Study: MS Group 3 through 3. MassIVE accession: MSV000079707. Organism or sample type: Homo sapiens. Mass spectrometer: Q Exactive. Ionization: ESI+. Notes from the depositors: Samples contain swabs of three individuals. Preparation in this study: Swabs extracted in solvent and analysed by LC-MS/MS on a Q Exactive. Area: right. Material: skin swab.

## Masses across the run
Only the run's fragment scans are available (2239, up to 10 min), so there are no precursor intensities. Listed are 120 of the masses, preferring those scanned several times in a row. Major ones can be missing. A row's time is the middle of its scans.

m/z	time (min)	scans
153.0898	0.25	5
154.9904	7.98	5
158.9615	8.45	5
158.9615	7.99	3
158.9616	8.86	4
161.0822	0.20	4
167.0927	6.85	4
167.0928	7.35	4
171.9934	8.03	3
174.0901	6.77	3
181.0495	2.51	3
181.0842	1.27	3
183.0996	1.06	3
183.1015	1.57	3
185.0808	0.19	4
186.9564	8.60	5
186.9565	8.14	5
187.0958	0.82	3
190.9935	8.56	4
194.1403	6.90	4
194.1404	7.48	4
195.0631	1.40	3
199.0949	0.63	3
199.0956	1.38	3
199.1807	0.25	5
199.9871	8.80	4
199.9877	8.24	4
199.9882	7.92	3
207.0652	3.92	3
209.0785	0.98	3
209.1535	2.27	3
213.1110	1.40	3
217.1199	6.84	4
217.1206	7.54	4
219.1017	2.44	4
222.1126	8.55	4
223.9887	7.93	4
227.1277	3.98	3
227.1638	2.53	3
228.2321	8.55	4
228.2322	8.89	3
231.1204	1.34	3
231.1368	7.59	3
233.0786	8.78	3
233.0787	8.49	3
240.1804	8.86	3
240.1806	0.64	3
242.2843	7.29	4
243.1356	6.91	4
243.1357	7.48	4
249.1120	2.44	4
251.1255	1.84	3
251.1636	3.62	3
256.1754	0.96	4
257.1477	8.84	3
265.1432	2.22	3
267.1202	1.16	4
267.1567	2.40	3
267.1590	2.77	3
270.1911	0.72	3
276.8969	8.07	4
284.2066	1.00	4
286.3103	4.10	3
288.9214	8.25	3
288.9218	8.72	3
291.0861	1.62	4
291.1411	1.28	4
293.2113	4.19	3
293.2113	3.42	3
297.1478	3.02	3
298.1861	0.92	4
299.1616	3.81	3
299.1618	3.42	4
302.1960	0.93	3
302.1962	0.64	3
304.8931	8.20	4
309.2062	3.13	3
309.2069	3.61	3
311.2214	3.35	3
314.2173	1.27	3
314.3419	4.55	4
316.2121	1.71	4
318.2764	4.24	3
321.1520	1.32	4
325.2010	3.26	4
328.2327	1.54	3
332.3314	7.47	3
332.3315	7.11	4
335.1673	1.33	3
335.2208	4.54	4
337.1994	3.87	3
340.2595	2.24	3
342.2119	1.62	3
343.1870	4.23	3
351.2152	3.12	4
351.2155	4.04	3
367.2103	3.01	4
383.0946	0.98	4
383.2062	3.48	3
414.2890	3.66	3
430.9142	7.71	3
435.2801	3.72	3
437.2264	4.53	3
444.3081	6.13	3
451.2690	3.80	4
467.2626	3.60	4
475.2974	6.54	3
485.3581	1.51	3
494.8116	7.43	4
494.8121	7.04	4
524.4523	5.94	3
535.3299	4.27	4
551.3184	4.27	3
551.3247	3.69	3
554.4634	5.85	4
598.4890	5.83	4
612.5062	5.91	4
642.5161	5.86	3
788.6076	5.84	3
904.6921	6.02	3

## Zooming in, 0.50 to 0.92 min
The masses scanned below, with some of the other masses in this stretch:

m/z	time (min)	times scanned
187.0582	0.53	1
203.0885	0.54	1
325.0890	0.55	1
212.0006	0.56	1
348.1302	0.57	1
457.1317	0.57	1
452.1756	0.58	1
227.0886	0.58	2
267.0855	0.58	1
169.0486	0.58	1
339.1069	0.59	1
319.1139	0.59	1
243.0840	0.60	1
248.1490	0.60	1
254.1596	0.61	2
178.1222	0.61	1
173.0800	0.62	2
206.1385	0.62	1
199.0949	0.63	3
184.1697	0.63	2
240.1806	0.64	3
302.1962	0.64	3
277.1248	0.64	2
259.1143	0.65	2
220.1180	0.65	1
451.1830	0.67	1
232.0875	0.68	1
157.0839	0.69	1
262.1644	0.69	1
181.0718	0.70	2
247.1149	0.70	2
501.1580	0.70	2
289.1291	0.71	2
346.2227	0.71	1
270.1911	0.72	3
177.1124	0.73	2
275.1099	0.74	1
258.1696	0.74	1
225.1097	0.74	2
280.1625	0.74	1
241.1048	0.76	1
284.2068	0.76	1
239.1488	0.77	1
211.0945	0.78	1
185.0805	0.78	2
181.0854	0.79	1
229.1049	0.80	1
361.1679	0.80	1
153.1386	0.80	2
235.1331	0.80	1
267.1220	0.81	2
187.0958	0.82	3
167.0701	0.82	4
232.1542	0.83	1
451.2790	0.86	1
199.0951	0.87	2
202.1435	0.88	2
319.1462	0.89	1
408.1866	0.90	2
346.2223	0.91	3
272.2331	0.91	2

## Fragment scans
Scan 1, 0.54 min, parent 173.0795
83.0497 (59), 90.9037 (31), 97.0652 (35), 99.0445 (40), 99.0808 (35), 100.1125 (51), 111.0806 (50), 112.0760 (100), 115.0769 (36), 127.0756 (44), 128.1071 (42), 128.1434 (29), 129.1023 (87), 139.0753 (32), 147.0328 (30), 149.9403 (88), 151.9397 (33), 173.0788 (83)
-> Low-mass fragments fit 127.0756 C7H11O2+, 112.0760 C6H10NO+, 111.0806 C7H11O+, 99.0808 C6H11O+, 99.0445 C5H7O2+, 97.0652 C6H9O+, 83.0497 C5H7O+.

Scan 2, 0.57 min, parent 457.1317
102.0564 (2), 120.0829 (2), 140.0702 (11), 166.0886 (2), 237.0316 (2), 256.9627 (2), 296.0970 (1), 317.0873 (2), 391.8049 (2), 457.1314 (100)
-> Tentative composition C18H26NaO12+. This ion alone may not settle the call.

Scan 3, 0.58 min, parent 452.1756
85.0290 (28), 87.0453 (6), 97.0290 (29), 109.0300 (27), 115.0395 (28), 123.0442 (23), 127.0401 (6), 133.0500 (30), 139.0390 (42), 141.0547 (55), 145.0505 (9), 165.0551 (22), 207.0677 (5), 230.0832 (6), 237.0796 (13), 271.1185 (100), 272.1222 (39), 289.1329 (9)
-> Tentatively COc1cc(OC2OC(COC3OCC(O)(CO)C3O)C(O)C(O)C2O)ccc1O or a related isomer (C18H26O12, [M+NH4]+). Estimated probability 0.51.
Assigned peaks: m/z 271.1185 C13H19O6+; m/z 237.0796 C15H11NO2+•; m/z 165.0551 C9H9O3+; m/z 145.0505 C6H9O4+; m/z 141.0547 C7H9O3+; m/z 139.0390 C7H7O3+; m/z 133.0500 C5H9O4+; m/z 127.0401 C6H7O3+; m/z 123.0442 C7H7O2+; m/z 115.0395 C5H7O3+; m/z 97.0290 C5H5O2+; m/z 85.0290 C4H5O2+

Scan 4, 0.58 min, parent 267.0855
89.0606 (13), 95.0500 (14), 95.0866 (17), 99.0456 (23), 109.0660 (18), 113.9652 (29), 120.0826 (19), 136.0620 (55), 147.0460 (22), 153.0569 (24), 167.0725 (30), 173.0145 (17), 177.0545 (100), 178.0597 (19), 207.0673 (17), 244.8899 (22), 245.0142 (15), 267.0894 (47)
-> Low-mass fragments fit 136.0620 C5H6N5+, 95.0500 C6H7O+, 89.0606 C4H9O2+. Possible markers: 136.0620 (protonated adenine).

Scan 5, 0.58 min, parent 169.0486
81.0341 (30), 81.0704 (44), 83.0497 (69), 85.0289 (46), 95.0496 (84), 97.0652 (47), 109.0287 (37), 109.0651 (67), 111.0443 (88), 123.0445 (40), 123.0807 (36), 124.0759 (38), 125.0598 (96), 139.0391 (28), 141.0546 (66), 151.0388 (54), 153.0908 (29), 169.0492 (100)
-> Mass differences fit H2O to 151.0388, CO to 141.0546, CO2 to 125.0598, C2H2O3 to 95.0496. Low-mass fragments fit 139.0391 C7H7O3+, 125.0598 C7H9O2+, 123.0445 C7H7O2+, 111.0443 C6H7O2+, 109.0651 C7H9O+, 109.0287 C6H5O2+, 97.0652 C6H9O+, 95.0496 C6H7O+, 85.0289 C4H5O2+, 83.0497 C5H7O+, 81.0704 C6H9+, 81.0341 C5H5O+.

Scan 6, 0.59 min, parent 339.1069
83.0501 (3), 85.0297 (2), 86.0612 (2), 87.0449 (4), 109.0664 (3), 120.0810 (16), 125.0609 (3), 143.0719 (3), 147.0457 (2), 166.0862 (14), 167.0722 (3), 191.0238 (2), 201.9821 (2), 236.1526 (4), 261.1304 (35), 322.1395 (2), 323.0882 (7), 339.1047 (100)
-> Low-mass fragments fit 120.0810 C8H10N+, 87.0449 C4H7O2+. Possible markers: 120.0810 (phenylalanine immonium).

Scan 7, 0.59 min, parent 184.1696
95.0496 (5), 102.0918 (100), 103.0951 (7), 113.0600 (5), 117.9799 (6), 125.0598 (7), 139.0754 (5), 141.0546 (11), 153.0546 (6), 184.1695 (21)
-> Likely formula C11H21NO ([M+H]+, ion C11H22NO+). Estimated probability 0.75.
Assigned peaks: m/z 184.1695 precursor; m/z 102.0918 C5H12NO+; m/z 95.0496 C6H7O+

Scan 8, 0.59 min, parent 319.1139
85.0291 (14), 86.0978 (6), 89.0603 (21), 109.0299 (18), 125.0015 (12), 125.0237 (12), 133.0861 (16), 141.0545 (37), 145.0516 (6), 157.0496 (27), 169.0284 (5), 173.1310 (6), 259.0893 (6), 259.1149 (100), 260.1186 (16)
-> Low-mass fragments fit 125.0237 C6H5O3+, 89.0603 C4H9O2+, 85.0291 C4H5O2+. Possible markers: 89.0603 (polyethylene glycol unit).

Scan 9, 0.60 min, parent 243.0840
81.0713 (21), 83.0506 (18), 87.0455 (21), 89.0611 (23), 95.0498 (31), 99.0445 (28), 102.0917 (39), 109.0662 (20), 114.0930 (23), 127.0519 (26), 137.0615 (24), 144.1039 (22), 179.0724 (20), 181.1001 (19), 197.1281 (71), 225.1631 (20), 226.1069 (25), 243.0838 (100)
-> Low-mass fragments fit 99.0445 C5H7O2+.

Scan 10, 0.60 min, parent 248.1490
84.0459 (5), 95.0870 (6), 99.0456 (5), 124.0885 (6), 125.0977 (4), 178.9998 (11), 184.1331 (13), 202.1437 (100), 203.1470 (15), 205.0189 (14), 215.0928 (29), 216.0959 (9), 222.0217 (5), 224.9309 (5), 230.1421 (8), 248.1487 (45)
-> Likely formula C11H21NO5 ([M+H]+, ion C11H22NO5+). Estimated probability 0.99. Class: Carboxylic acids and derivatives.
Assigned peaks: m/z 248.1487 precursor; m/z 202.1437 C10H20NO3+; m/z 184.1331 C10H18NO2+

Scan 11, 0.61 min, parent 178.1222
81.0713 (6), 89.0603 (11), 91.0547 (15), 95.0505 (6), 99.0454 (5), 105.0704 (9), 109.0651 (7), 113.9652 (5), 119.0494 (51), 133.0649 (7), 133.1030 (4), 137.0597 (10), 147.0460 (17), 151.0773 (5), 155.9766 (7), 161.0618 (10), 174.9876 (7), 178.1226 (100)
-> The ion is C11H16NO+. Estimated probability 0.93.
Assigned peaks: m/z 178.1226 precursor; m/z 133.0649 C9H9O+; m/z 119.0494 C8H7O+; m/z 109.0651 C7H9O+; m/z 105.0704 C8H9+; m/z 91.0547 C7H7+

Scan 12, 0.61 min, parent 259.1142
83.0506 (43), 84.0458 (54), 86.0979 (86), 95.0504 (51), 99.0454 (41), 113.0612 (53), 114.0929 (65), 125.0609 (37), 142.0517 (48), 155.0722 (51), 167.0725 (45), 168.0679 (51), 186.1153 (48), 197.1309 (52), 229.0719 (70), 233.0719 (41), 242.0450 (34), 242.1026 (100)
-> Unknown.

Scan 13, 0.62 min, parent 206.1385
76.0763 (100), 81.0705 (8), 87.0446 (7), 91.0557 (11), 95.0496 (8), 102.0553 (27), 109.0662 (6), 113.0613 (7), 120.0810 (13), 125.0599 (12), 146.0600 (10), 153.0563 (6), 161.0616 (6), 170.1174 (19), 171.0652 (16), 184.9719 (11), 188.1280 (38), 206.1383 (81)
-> [M+H]+ of C9H19NO4, probably Dexpanthenol, CC(C)(CO)C(O)C(=O)NCCCO. Estimated probability 0.79.
Assigned peaks: m/z 206.1383 precursor; m/z 188.1280 C9H18NO3+; m/z 170.1174 C9H16NO2+; m/z 125.0599 C7H9O2+; m/z 120.0810 C8H10N+; m/z 102.0553 C4H8NO2+; m/z 95.0496 C6H7O+; m/z 87.0446 C4H7O2+; m/z 81.0705 C6H9+; m/z 76.0763 C3H10NO+
Candidates for C9H19NO4 [M+H]+, with the chance of each: Dexpanthenol, CC(C)(CO)C(O)C(=O)NCCCO, p=0.79; none of these, p=0.21

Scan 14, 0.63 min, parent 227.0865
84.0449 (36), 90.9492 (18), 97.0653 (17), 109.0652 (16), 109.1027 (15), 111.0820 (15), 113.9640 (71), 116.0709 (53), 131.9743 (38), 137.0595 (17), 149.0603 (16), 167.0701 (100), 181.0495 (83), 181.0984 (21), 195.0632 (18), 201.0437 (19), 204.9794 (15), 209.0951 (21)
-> Low-mass fragments fit 116.0709 C5H10NO2+, 109.0652 C7H9O+, 97.0653 C6H9O+, 84.0449 C4H6NO+. Possible markers: 84.0449 (glutamate or glutamine fragment).

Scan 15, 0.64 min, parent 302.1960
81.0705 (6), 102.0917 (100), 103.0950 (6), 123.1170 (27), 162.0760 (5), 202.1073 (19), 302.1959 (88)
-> Tentatively CC1(C)CC(OC(=O)CCC(=O)O)CC(C)(C)N1CCO or a related isomer (C15H27NO5, [M+H]+). Estimated probability 0.51.
Assigned peaks: m/z 302.1959 precursor; m/z 202.1073 C9H16NO4+; m/z 162.0760 C6H12NO4+; m/z 123.1170 C9H15+; m/z 102.0917 C5H12NO+; m/z 81.0705 C6H9+

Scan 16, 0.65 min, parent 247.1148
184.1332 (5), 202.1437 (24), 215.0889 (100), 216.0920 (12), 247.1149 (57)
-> Tentative composition C9H20NaO6+. Estimated probability 0.67.
Assigned peaks: m/z 247.1149 precursor; m/z 215.0889 C8H16NaO5+

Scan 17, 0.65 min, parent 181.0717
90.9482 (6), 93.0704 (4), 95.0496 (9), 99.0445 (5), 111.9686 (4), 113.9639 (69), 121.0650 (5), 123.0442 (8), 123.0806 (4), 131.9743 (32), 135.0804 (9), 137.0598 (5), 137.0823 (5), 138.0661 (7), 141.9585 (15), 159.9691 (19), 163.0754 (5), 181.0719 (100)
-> Tentative composition C7H9N4O2+. Much of the strong signal is not assigned to this ion.

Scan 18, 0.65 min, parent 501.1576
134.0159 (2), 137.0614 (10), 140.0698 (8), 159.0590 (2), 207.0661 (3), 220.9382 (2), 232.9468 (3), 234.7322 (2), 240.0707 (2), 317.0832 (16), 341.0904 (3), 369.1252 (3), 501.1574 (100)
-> The ion is C20H30NaO13+. This scan alone may not settle the call.

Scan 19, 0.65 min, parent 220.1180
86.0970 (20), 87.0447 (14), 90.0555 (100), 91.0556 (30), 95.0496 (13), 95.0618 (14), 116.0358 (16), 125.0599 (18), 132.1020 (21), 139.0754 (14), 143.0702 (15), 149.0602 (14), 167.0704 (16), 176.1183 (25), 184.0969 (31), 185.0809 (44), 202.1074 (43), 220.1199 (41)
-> [M+H]+ of C9H17NO5, probably pantothenic acid, CC(C)(CO)C(O)C(=O)NCCC(=O)O. Estimated probability 0.77.
Assigned peaks: m/z 220.1199 precursor; m/z 202.1074 C9H16NO4+; m/z 185.0809 C9H13O4+; m/z 184.0969 C9H14NO3+; m/z 167.0704 C9H11O3+; m/z 149.0602 C9H9O2+; m/z 143.0702 C7H11O3+; m/z 139.0754 C8H11O2+; m/z 132.1020 C6H14NO2+; m/z 125.0599 C7H9O2+; m/z 95.0496 C6H7O+; m/z 90.0555 C3H8NO2+; m/z 87.0447 C4H7O2+; m/z 86.0970 C5H12N+
Candidates for C9H17NO5 [M+H]+, with the chance of each: pantothenic acid, CC(C)(CO)C(O)C(=O)NCCC(=O)O, p=0.77; 2-[(2,4-dihydroxy-3,3-dimethylbutanoyl)amino]propanoic acid, CC(NC(=O)C(O)C(C)(C)CO)C(=O)O, p=0.06; CC(C)(CO)C(O)C(=O)OCCC(N)=O, p=0.04; none of these, p=0.13

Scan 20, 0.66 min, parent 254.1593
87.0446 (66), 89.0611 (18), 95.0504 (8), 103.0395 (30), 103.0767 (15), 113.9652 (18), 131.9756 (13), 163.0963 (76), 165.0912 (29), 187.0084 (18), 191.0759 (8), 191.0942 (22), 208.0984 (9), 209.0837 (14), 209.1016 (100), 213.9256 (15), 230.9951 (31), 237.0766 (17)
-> Likely formula C10H20O6 ([M+NH4]+, ion C10H24NO6+). Estimated probability 0.77.
Assigned peaks: m/z 209.1016 C8H17O6+; m/z 165.0912 C10H13O2+; m/z 163.0963 C7H15O4+; m/z 103.0395 C4H7O3+; m/z 87.0446 C4H7O2+

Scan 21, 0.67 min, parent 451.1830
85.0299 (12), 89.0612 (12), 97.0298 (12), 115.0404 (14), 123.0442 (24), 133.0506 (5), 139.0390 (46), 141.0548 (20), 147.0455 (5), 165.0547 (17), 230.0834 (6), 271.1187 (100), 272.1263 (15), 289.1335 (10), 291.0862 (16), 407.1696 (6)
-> Mass differences fit C6H12O6 to 271.1187. Low-mass fragments fit 141.0548 C7H9O3+, 123.0442 C7H7O2+.

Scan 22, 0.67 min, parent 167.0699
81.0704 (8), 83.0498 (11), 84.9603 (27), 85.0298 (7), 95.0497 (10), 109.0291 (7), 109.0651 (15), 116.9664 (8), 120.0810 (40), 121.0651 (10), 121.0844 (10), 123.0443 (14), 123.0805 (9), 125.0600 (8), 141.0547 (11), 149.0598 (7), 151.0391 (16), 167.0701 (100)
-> Mass differences fit C2H2O to 125.0600, CO2 to 123.0805, CH2O2 to 121.0651, C3H2O3 to 81.0704. Low-mass fragments fit 125.0600 C7H9O2+, 123.0805 C8H11O+, 123.0443 C7H7O2+, 121.0651 C8H9O+, 109.0651 C7H9O+, 109.0291 C6H5O2+, 95.0497 C6H7O+, 83.0498 C5H7O+, 81.0704 C6H9+.

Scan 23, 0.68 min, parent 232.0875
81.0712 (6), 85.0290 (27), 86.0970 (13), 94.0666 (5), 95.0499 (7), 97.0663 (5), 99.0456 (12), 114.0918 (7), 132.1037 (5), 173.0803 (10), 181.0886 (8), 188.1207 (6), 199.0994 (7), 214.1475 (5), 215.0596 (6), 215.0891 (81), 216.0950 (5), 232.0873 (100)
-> Unassigned.

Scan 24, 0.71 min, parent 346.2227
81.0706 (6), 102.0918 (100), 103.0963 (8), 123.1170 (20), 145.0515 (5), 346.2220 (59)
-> Tentative composition C17H32NO6+. The call may need more than this one scan. Estimated probability 0.78.
Assigned peaks: m/z 346.2220 precursor; m/z 123.1170 C9H15+; m/z 102.0918 C5H12NO+; m/z 81.0706 C6H9+
Candidates for C17H31NO6 [M+H]+, with the chance of each: CC1(C)CC(O)CC(C)(C)N1CCOC(=O)CCC(=O)OCCO (in silico), p=0.12; COC(=O)CC(OCCN1C(C)(C)CC(O)CC1(C)C)C(=O)OC, p=0.04; none of these, p=0.84

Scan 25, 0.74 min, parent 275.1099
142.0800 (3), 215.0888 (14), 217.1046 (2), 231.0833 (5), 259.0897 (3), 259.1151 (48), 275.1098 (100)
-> Likely formula C10H20O7 ([M+Na]+, ion C10H20NaO7+).

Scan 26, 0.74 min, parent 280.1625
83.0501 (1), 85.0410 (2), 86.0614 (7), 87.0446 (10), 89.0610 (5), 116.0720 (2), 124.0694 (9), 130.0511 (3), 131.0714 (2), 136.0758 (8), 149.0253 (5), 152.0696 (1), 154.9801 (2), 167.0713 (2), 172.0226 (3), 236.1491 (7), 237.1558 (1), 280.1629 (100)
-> Low-mass fragments fit 87.0446 C4H7O2+.

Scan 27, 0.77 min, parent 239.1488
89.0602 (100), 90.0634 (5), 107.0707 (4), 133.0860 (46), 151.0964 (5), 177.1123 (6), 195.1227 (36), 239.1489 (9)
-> The ion is C10H23O6+. Estimated probability 1.00. Class: Organooxygen compounds. Possibly formed in the source.
Assigned peaks: m/z 239.1489 precursor; m/z 195.1227 C8H19O5+; m/z 177.1123 C8H17O4+; m/z 151.0964 C6H15O4+; m/z 107.0707 C4H11O3+; m/z 89.0602 C4H9O2+

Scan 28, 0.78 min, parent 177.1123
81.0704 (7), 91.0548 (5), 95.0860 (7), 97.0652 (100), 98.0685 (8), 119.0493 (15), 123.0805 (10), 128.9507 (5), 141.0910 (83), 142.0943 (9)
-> Likely formula C8H16O4 ([M+H]+, ion C8H17O4+). Estimated probability 0.97.
Assigned peaks: m/z 141.0910 C8H13O2+; m/z 123.0805 C8H11O+; m/z 97.0652 C6H9O+; m/z 95.0860 C7H11+; m/z 91.0548 C7H7+; m/z 81.0704 C6H9+
Candidates for C8H16O4 [M+H]+, with the chance of each: CC(O)C1(O)CCC(O)OC1C (in silico), p=0.18; 2,3-Dihydropyrenophorolic acid, CC(O)CCC(O)CCC(=O)O, p=0.04; none of these, p=0.78

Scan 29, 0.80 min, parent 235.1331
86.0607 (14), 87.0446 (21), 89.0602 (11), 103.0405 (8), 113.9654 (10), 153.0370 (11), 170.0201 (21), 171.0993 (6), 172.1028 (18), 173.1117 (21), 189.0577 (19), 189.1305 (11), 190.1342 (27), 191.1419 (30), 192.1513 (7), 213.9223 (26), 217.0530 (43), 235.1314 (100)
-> Low-mass fragments fit 89.0602 C4H9O2+, 87.0446 C4H7O2+, 86.0607 C4H8NO+. Possible markers: 89.0602 (polyethylene glycol unit).

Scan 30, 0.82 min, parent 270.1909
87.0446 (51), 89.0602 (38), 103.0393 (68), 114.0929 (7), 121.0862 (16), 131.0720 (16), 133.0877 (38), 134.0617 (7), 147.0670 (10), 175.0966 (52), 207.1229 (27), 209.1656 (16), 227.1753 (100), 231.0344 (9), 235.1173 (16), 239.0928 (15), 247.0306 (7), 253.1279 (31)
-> Tentative composition C11H28NO6+. Estimated probability 0.59.
Assigned peaks: m/z 207.1229 C9H19O5+; m/z 175.0966 C8H15O4+; m/z 121.0862 C5H13O3+; m/z 103.0393 C4H7O3+; m/z 89.0602 C4H9O2+; m/z 87.0446 C4H7O2+

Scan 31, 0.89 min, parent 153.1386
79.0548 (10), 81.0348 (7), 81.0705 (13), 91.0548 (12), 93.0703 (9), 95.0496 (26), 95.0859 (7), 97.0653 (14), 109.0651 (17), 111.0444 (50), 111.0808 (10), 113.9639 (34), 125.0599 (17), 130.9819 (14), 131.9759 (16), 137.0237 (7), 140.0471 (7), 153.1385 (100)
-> Tentative composition C9H17N2+. The call may need more than this one scan. Much of the strong signal is not assigned to this ion.

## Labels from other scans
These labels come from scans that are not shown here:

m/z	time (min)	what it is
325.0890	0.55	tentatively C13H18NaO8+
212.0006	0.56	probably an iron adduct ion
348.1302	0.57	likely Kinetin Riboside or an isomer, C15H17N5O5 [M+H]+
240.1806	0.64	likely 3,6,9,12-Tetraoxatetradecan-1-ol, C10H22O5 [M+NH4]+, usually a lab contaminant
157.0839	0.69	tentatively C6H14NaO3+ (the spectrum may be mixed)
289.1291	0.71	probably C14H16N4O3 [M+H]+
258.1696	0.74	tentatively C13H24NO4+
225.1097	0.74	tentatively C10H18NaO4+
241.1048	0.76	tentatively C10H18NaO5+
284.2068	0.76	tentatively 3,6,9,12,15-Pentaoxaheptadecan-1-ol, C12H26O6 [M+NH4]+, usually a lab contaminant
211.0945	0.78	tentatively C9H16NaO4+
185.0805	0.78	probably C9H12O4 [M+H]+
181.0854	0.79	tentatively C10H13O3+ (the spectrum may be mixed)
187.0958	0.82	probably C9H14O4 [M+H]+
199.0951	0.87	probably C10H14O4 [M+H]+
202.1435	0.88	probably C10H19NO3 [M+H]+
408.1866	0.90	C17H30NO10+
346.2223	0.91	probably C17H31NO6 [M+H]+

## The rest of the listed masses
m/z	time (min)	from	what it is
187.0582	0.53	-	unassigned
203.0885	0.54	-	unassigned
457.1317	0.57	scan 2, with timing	probably [M+Na]+ of the molecule that gives 452.1756 (C18H26O12)
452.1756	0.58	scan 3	tentatively COc1cc(OC2OC(COC3OCC(O)(CO)C3O)C(O)C(O)C2O)ccc1O or an isomer, C18H26O12 [M+NH4]+
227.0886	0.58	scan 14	unassigned
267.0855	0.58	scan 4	unassigned
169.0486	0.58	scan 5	unassigned
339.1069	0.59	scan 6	unassigned
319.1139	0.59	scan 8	unassigned
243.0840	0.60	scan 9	unassigned
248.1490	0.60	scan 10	probably C11H21NO5 [M+H]+
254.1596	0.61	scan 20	probably C10H20O6 [M+NH4]+
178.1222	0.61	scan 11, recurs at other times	C11H16NO+ (perhaps background, or a peak's tail)
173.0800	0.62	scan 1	unassigned
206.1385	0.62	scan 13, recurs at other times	likely Dexpanthenol, C9H19NO4 [M+H]+ (perhaps background, or a peak's tail)
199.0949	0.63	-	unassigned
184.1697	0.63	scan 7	probably C11H21NO [M+H]+
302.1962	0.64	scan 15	tentatively CC1(C)CC(OC(=O)CCC(=O)O)CC(C)(C)N1CCO or an isomer, C15H27NO5 [M+H]+, usually a lab contaminant
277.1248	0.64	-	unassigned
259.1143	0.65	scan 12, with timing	probably [M+Na]+ of the molecule that gives 254.1596 (C10H20O6)
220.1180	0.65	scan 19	likely pantothenic acid, C9H17NO5 [M+H]+
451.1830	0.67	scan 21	unassigned
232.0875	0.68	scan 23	unassigned
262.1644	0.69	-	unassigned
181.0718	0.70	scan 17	tentatively C7H9N4O2+ (the spectrum may be mixed)
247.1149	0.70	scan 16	tentatively C9H20NaO6+
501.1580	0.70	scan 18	probably C20H30NaO13+
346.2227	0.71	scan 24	tentatively C17H32NO6+
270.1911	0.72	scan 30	tentatively C11H28NO6+
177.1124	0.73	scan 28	probably C8H16O4 [M+H]+
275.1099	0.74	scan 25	probably C10H20O7 [M+Na]+
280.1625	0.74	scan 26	unassigned
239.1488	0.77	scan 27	C10H23O6+
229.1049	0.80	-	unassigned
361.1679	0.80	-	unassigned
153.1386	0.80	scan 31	tentatively C9H17N2+ (the spectrum may be mixed)
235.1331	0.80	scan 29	unassigned
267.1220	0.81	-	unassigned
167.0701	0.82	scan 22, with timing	probably [M+H-H2O]+ of the molecule that gives 185.0805 (C9H12O4)
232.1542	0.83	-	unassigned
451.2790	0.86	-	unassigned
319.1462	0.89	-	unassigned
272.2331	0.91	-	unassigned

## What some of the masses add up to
- At 0.58 min, 2 masses probably come from one molecule, tentatively COc1cc(OC2OC(COC3OCC(O)(CO)C3O)C(O)C(O)C2O)ccc1O or an isomer (C18H26O12): 452.1756 [M+NH4]+ and 457.1317 [M+Na]+.
- At 0.61 min, 2 masses probably come from one molecule, C10H20O6: 254.1596 [M+NH4]+ and 259.1143 [M+Na]+.
- At 0.78 min, 2 masses probably come from one molecule, C9H12O4: 185.0805 [M+H]+ and 167.0701 [M+H-H2O]+.